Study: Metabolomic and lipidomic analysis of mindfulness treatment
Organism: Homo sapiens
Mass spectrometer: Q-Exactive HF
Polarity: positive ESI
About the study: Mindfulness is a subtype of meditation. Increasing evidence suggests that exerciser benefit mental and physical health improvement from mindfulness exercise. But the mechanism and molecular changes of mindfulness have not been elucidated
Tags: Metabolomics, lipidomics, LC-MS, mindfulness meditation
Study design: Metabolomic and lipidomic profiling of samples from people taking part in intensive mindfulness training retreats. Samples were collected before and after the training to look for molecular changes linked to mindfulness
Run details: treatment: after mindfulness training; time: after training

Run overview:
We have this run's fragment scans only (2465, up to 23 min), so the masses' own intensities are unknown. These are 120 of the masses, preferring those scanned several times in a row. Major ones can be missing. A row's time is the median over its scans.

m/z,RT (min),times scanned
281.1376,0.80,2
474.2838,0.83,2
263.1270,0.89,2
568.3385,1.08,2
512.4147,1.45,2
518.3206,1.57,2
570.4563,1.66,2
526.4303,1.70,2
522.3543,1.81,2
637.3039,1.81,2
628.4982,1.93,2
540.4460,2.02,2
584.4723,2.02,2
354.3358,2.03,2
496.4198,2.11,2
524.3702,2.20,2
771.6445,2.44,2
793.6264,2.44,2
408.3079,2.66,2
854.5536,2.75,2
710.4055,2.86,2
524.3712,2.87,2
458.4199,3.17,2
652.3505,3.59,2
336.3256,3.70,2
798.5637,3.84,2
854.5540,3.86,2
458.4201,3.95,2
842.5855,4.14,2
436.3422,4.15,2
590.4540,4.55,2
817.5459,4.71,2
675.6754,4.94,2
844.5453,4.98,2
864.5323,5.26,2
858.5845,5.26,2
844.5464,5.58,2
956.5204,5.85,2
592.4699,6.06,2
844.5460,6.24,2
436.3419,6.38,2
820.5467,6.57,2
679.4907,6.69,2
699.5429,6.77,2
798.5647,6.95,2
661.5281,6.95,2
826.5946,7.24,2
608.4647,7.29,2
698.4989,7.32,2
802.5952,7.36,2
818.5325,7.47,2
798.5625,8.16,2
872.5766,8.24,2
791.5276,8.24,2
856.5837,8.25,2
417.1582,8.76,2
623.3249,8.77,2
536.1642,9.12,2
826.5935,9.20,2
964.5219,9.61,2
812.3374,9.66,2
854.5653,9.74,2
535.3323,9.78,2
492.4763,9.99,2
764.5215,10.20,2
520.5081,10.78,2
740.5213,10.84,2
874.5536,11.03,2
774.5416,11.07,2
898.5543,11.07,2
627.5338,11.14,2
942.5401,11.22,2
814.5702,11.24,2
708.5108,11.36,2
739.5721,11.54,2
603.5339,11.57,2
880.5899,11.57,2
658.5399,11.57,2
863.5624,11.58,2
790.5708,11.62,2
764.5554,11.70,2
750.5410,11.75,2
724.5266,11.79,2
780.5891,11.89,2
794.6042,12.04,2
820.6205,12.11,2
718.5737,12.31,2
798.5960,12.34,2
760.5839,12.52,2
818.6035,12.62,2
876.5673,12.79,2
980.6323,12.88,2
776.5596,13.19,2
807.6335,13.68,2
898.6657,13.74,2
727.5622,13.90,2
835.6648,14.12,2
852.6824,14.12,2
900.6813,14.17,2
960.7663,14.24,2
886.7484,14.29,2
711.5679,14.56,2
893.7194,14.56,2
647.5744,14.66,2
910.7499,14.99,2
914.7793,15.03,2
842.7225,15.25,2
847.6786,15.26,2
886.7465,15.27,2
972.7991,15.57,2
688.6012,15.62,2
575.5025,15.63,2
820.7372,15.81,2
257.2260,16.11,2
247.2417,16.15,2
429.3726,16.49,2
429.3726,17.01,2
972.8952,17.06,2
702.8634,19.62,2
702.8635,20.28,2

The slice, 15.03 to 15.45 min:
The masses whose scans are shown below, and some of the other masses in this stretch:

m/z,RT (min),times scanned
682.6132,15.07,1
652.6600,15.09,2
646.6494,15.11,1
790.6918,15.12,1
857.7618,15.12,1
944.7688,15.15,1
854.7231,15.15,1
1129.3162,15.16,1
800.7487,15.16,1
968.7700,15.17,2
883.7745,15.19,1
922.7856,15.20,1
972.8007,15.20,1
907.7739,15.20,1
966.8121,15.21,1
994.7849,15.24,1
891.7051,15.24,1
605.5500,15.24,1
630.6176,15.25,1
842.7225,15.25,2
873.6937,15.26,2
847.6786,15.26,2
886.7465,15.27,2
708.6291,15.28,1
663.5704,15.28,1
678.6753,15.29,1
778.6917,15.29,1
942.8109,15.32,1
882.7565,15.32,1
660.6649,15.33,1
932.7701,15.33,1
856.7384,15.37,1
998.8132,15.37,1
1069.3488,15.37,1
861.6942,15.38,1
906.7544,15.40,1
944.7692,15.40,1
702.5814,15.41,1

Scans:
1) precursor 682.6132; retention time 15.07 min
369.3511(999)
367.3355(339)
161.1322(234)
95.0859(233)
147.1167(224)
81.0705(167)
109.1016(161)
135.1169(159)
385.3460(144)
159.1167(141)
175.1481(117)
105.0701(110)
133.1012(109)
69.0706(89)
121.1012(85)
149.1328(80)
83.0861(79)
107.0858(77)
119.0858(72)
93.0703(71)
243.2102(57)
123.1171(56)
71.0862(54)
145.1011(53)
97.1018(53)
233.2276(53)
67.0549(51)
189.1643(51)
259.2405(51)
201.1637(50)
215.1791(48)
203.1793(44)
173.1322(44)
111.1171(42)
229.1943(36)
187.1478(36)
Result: C45H80NO3+; most likely C45H76O3 as [M+NH4]+. No structure assigned. (p = 0.74) Class: Steroids and steroid derivatives.

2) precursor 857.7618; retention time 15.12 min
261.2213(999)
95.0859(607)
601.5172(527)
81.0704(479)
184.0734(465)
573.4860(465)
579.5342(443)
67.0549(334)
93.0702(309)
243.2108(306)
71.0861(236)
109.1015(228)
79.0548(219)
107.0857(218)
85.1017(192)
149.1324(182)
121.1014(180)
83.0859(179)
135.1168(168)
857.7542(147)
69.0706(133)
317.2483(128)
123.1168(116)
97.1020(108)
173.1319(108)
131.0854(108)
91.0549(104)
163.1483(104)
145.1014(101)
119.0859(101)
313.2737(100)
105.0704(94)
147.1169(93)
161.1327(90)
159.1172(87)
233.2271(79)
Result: Small ions: 95.0859 C7H11+, 93.0702 C7H9+, 81.0704 C6H9+, 71.0861 C5H11+, 67.0549 C5H7+. No confident formula. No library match.

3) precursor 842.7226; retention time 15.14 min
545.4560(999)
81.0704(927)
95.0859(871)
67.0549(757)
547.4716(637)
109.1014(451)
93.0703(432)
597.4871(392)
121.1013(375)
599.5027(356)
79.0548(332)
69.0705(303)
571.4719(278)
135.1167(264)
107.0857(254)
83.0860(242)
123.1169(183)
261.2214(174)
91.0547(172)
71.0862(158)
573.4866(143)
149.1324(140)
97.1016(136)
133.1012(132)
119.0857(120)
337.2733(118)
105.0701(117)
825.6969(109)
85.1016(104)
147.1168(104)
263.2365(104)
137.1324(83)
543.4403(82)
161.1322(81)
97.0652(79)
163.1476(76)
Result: Assigned product ions: 547.4716 C35H63O4+, 545.4560 C35H61O4+, 109.1014 C8H13+, 95.0859 C7H11+, 81.0704 C6H9+, 67.0549 C5H7+. Lipid: TG 50:5 (C53H92O6, [M+NH4]+).

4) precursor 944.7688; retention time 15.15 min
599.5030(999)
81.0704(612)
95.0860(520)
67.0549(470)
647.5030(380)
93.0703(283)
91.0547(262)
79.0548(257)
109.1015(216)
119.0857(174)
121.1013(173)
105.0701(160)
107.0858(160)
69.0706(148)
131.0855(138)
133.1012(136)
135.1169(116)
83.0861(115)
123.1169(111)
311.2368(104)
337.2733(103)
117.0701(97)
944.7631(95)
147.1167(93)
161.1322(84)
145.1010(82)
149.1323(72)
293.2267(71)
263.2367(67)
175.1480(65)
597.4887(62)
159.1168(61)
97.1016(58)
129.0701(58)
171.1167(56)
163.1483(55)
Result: Assigned product ions: 599.5030 C39H67O4+, 81.0704 C6H9+. triacylglycerol; TG 58:10; C61H98O6; [M+NH4]+.

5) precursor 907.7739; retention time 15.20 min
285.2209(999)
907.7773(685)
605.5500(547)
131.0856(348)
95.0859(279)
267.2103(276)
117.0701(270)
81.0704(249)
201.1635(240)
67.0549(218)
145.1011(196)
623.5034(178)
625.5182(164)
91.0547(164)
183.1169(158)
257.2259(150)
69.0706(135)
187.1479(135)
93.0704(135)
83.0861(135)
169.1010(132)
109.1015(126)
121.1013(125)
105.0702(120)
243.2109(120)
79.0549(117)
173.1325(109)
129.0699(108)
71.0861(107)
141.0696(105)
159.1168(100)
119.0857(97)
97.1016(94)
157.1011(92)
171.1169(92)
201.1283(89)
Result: Assigned product ions: 605.5500 C39H73O4+, 285.2209 C20H29O+. Ion formula probably C59H103O6+.

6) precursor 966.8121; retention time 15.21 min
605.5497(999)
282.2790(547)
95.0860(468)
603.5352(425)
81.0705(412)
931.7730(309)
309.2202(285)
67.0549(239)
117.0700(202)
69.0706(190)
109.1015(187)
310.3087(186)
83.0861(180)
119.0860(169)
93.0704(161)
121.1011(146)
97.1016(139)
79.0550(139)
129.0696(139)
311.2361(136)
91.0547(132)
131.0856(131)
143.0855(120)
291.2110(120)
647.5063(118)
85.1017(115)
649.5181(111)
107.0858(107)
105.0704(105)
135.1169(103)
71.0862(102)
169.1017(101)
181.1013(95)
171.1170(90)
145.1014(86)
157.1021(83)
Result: Small ions: 117.0700 C9H9+, 95.0860 C7H11+, 81.0705 C6H9+, 69.0706 C5H9+, 67.0549 C5H7+. No confident formula. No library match.

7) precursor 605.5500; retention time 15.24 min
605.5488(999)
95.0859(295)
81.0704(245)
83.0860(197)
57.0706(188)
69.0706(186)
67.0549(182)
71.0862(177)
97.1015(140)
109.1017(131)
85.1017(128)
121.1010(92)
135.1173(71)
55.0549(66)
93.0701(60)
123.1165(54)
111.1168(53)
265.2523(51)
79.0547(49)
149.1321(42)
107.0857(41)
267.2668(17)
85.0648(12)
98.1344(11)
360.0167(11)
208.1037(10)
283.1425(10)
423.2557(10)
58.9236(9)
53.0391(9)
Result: Fragment formulas: 95.0859 C7H11+, 81.0704 C6H9+. C39H73O4+; most likely C39H74O5 as [M+H-H2O]+. No structure assigned. (p = 0.96) Class: Glycerolipids.

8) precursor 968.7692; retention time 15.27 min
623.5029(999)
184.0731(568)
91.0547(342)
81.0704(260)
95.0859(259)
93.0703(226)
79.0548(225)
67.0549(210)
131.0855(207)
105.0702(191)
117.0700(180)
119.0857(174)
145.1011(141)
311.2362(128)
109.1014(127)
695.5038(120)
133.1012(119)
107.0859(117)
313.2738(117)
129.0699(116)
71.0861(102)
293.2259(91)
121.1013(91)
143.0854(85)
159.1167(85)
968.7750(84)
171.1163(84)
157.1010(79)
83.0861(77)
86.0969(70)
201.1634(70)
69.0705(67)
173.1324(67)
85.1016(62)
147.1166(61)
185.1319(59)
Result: Level 3: TG 60:12 | C63H98O6 | [M+NH4]+.

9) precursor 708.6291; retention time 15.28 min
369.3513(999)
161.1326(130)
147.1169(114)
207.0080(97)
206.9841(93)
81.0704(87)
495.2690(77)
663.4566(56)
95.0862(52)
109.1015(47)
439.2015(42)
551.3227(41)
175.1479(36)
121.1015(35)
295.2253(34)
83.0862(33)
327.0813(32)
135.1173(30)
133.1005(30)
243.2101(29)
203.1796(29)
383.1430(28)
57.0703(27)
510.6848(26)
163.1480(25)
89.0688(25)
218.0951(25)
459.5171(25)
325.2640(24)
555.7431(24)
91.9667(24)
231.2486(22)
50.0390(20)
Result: Fragments: 369.3513 C27H45+, 161.1326 C12H17+, 147.1169 C11H15+. C47H82NO3+; most likely C47H78O3 as [M+NH4]+. No structure assigned. (p = 0.84) Class: Steroids and steroid derivatives.

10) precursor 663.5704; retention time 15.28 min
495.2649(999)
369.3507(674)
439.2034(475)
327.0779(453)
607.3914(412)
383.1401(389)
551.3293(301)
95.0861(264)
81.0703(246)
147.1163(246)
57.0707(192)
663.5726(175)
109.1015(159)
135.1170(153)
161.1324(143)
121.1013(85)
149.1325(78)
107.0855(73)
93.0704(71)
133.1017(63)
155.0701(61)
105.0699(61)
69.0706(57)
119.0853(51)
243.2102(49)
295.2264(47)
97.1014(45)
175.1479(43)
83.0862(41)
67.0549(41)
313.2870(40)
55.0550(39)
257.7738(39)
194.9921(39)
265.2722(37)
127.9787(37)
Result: Ion formula probably C45H75O3+.

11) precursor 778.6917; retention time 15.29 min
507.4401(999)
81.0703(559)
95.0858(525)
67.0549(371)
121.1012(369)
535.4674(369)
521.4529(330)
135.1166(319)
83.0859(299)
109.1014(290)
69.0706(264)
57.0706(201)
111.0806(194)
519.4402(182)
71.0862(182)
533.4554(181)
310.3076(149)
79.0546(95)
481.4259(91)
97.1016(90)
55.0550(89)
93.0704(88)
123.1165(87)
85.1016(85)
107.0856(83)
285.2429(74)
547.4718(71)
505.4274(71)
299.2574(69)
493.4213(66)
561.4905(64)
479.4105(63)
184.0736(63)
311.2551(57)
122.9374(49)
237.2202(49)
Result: Lipid: TG 45:2 (C48H88O6, [M+NH4]+).

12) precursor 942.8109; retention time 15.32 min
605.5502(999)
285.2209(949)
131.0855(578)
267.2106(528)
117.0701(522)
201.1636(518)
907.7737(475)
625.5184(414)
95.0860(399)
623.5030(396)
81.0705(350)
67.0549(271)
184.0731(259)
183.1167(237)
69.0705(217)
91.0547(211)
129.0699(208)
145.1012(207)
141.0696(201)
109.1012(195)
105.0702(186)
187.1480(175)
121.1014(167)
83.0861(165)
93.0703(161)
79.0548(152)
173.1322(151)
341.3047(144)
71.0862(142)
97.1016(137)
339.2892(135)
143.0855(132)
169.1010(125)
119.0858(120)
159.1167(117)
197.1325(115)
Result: Ion formula probably C59H108NO7+.

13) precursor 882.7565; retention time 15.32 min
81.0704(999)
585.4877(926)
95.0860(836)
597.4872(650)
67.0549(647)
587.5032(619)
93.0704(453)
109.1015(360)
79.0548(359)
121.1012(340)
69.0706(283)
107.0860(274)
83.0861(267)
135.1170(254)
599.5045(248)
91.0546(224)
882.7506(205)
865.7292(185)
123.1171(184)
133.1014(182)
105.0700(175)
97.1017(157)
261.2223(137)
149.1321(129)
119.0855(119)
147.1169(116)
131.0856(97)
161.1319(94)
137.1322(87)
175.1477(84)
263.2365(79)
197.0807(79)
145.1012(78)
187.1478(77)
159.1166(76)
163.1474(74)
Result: Fragments: 597.4872 C39H65O4+, 587.5032 C38H67O4+, 585.4877 C38H65O4+, 95.0860 C7H11+, 81.0704 C6H9+, 67.0549 C5H7+. Lipid: TG 53:6 (C56H96O6, [M+NH4]+).

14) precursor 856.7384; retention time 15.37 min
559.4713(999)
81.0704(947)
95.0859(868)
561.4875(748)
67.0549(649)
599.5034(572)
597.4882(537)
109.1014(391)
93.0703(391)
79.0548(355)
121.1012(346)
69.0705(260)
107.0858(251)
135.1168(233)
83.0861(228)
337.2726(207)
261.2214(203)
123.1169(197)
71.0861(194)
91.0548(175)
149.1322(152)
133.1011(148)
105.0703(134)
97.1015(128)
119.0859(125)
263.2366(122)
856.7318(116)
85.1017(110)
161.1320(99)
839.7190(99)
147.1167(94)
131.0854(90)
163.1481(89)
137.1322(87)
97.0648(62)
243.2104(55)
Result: triacylglycerol; TG 51:5; C54H94O6; [M+NH4]+.

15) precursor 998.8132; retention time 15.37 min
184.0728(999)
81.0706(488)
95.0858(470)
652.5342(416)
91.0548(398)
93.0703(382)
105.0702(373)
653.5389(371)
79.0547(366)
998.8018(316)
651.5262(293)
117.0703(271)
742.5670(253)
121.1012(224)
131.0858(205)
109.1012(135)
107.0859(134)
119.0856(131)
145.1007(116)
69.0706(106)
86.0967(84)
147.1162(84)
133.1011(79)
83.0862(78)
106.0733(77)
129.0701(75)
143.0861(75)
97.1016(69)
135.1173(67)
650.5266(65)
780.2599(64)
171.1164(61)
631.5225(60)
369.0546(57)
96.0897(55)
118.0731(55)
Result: Small ions: 105.0702 C8H9+, 95.0858 C7H11+, 93.0703 C7H9+, 91.0548 C7H7+, 81.0706 C6H9+. Possible markers: 91.0548 (benzyl or tropylium). No confident formula. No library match.

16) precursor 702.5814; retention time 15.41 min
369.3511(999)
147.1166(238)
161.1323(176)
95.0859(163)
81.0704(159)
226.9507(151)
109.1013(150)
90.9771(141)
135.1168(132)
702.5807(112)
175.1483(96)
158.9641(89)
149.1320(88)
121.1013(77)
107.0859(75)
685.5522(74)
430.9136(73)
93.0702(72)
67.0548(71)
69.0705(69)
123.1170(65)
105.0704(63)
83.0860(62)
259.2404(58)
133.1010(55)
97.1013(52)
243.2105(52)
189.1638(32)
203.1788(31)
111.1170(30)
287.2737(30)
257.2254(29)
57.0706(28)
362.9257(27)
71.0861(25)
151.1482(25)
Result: Small ions: 161.1323 C12H17+, 147.1166 C11H15+, 109.1013 C8H13+, 95.0859 C7H11+, 81.0704 C6H9+. Formula candidates: C47H76NO3+, score 0.71; C40H81NO6P+, score 0.18. If right, neutral C47H72O3, [M+NH4]+. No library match.

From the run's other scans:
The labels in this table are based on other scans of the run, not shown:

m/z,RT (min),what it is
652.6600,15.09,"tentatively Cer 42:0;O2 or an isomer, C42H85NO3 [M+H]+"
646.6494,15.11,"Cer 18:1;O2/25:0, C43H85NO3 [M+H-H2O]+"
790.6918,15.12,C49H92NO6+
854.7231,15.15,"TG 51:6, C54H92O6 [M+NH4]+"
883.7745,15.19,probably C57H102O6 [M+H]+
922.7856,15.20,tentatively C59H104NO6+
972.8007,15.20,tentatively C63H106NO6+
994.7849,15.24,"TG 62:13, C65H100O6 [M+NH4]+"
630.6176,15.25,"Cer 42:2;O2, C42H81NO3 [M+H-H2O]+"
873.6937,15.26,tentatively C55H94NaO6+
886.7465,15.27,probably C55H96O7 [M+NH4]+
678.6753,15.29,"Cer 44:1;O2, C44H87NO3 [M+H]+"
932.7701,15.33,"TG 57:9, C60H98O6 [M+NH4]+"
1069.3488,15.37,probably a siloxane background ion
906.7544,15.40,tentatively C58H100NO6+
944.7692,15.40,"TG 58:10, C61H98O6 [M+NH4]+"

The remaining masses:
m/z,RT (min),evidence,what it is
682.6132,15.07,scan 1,probably C45H76O3 [M+NH4]+
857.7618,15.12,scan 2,not assigned
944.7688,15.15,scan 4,"TG 58:10, C61H98O6 [M+NH4]+"
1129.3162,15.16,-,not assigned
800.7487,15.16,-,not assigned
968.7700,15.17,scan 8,"TG 60:12, C63H98O6 [M+NH4]+"
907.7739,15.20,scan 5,tentatively C59H103O6+
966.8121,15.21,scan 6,not assigned
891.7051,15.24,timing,probably [M+Na]+ of the molecule that gives 886.7465 (C55H96O7)
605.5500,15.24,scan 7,probably C39H74O5 [M+H-H2O]+
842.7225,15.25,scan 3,"TG 50:5, C53H92O6 [M+NH4]+"
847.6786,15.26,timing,probably [M+Na]+ of the molecule that gives 842.7225 (TG 50:5)
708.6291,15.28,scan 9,probably C47H78O3 [M+NH4]+
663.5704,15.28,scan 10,tentatively C45H75O3+
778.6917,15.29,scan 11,"TG 45:2, C48H88O6 [M+NH4]+"
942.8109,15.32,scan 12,tentatively C59H108NO7+
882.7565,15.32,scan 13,"TG 53:6, C56H96O6 [M+NH4]+"
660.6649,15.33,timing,probably [M+H-H2O]+ of the molecule that gives 678.6753 (Cer 44:1;O2)
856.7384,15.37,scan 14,"TG 51:5, C54H94O6 [M+NH4]+"
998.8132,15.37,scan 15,not assigned
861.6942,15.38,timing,probably [M+Na]+ of the molecule that gives 856.7384 (TG 51:5)
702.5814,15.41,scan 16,not assigned

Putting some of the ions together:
- At 15.25 min, 2 masses probably come from one molecule, TG 50:5 (C53H92O6): 842.7225 [M+NH4]+ and 847.6786 [M+Na]+.
- At 15.27 min, 2 masses probably come from one molecule, C55H96O7: 886.7465 [M+NH4]+ and 891.7051 [M+Na]+.
- At 15.29 min, 2 masses probably come from one molecule, Cer 44:1;O2 (C44H87NO3): 678.6753 [M+H]+ and 660.6649 [M+H-H2O]+.
- At 15.37 min, 2 masses probably come from one molecule, TG 51:5 (C54H94O6): 856.7384 [M+NH4]+ and 861.6942 [M+Na]+.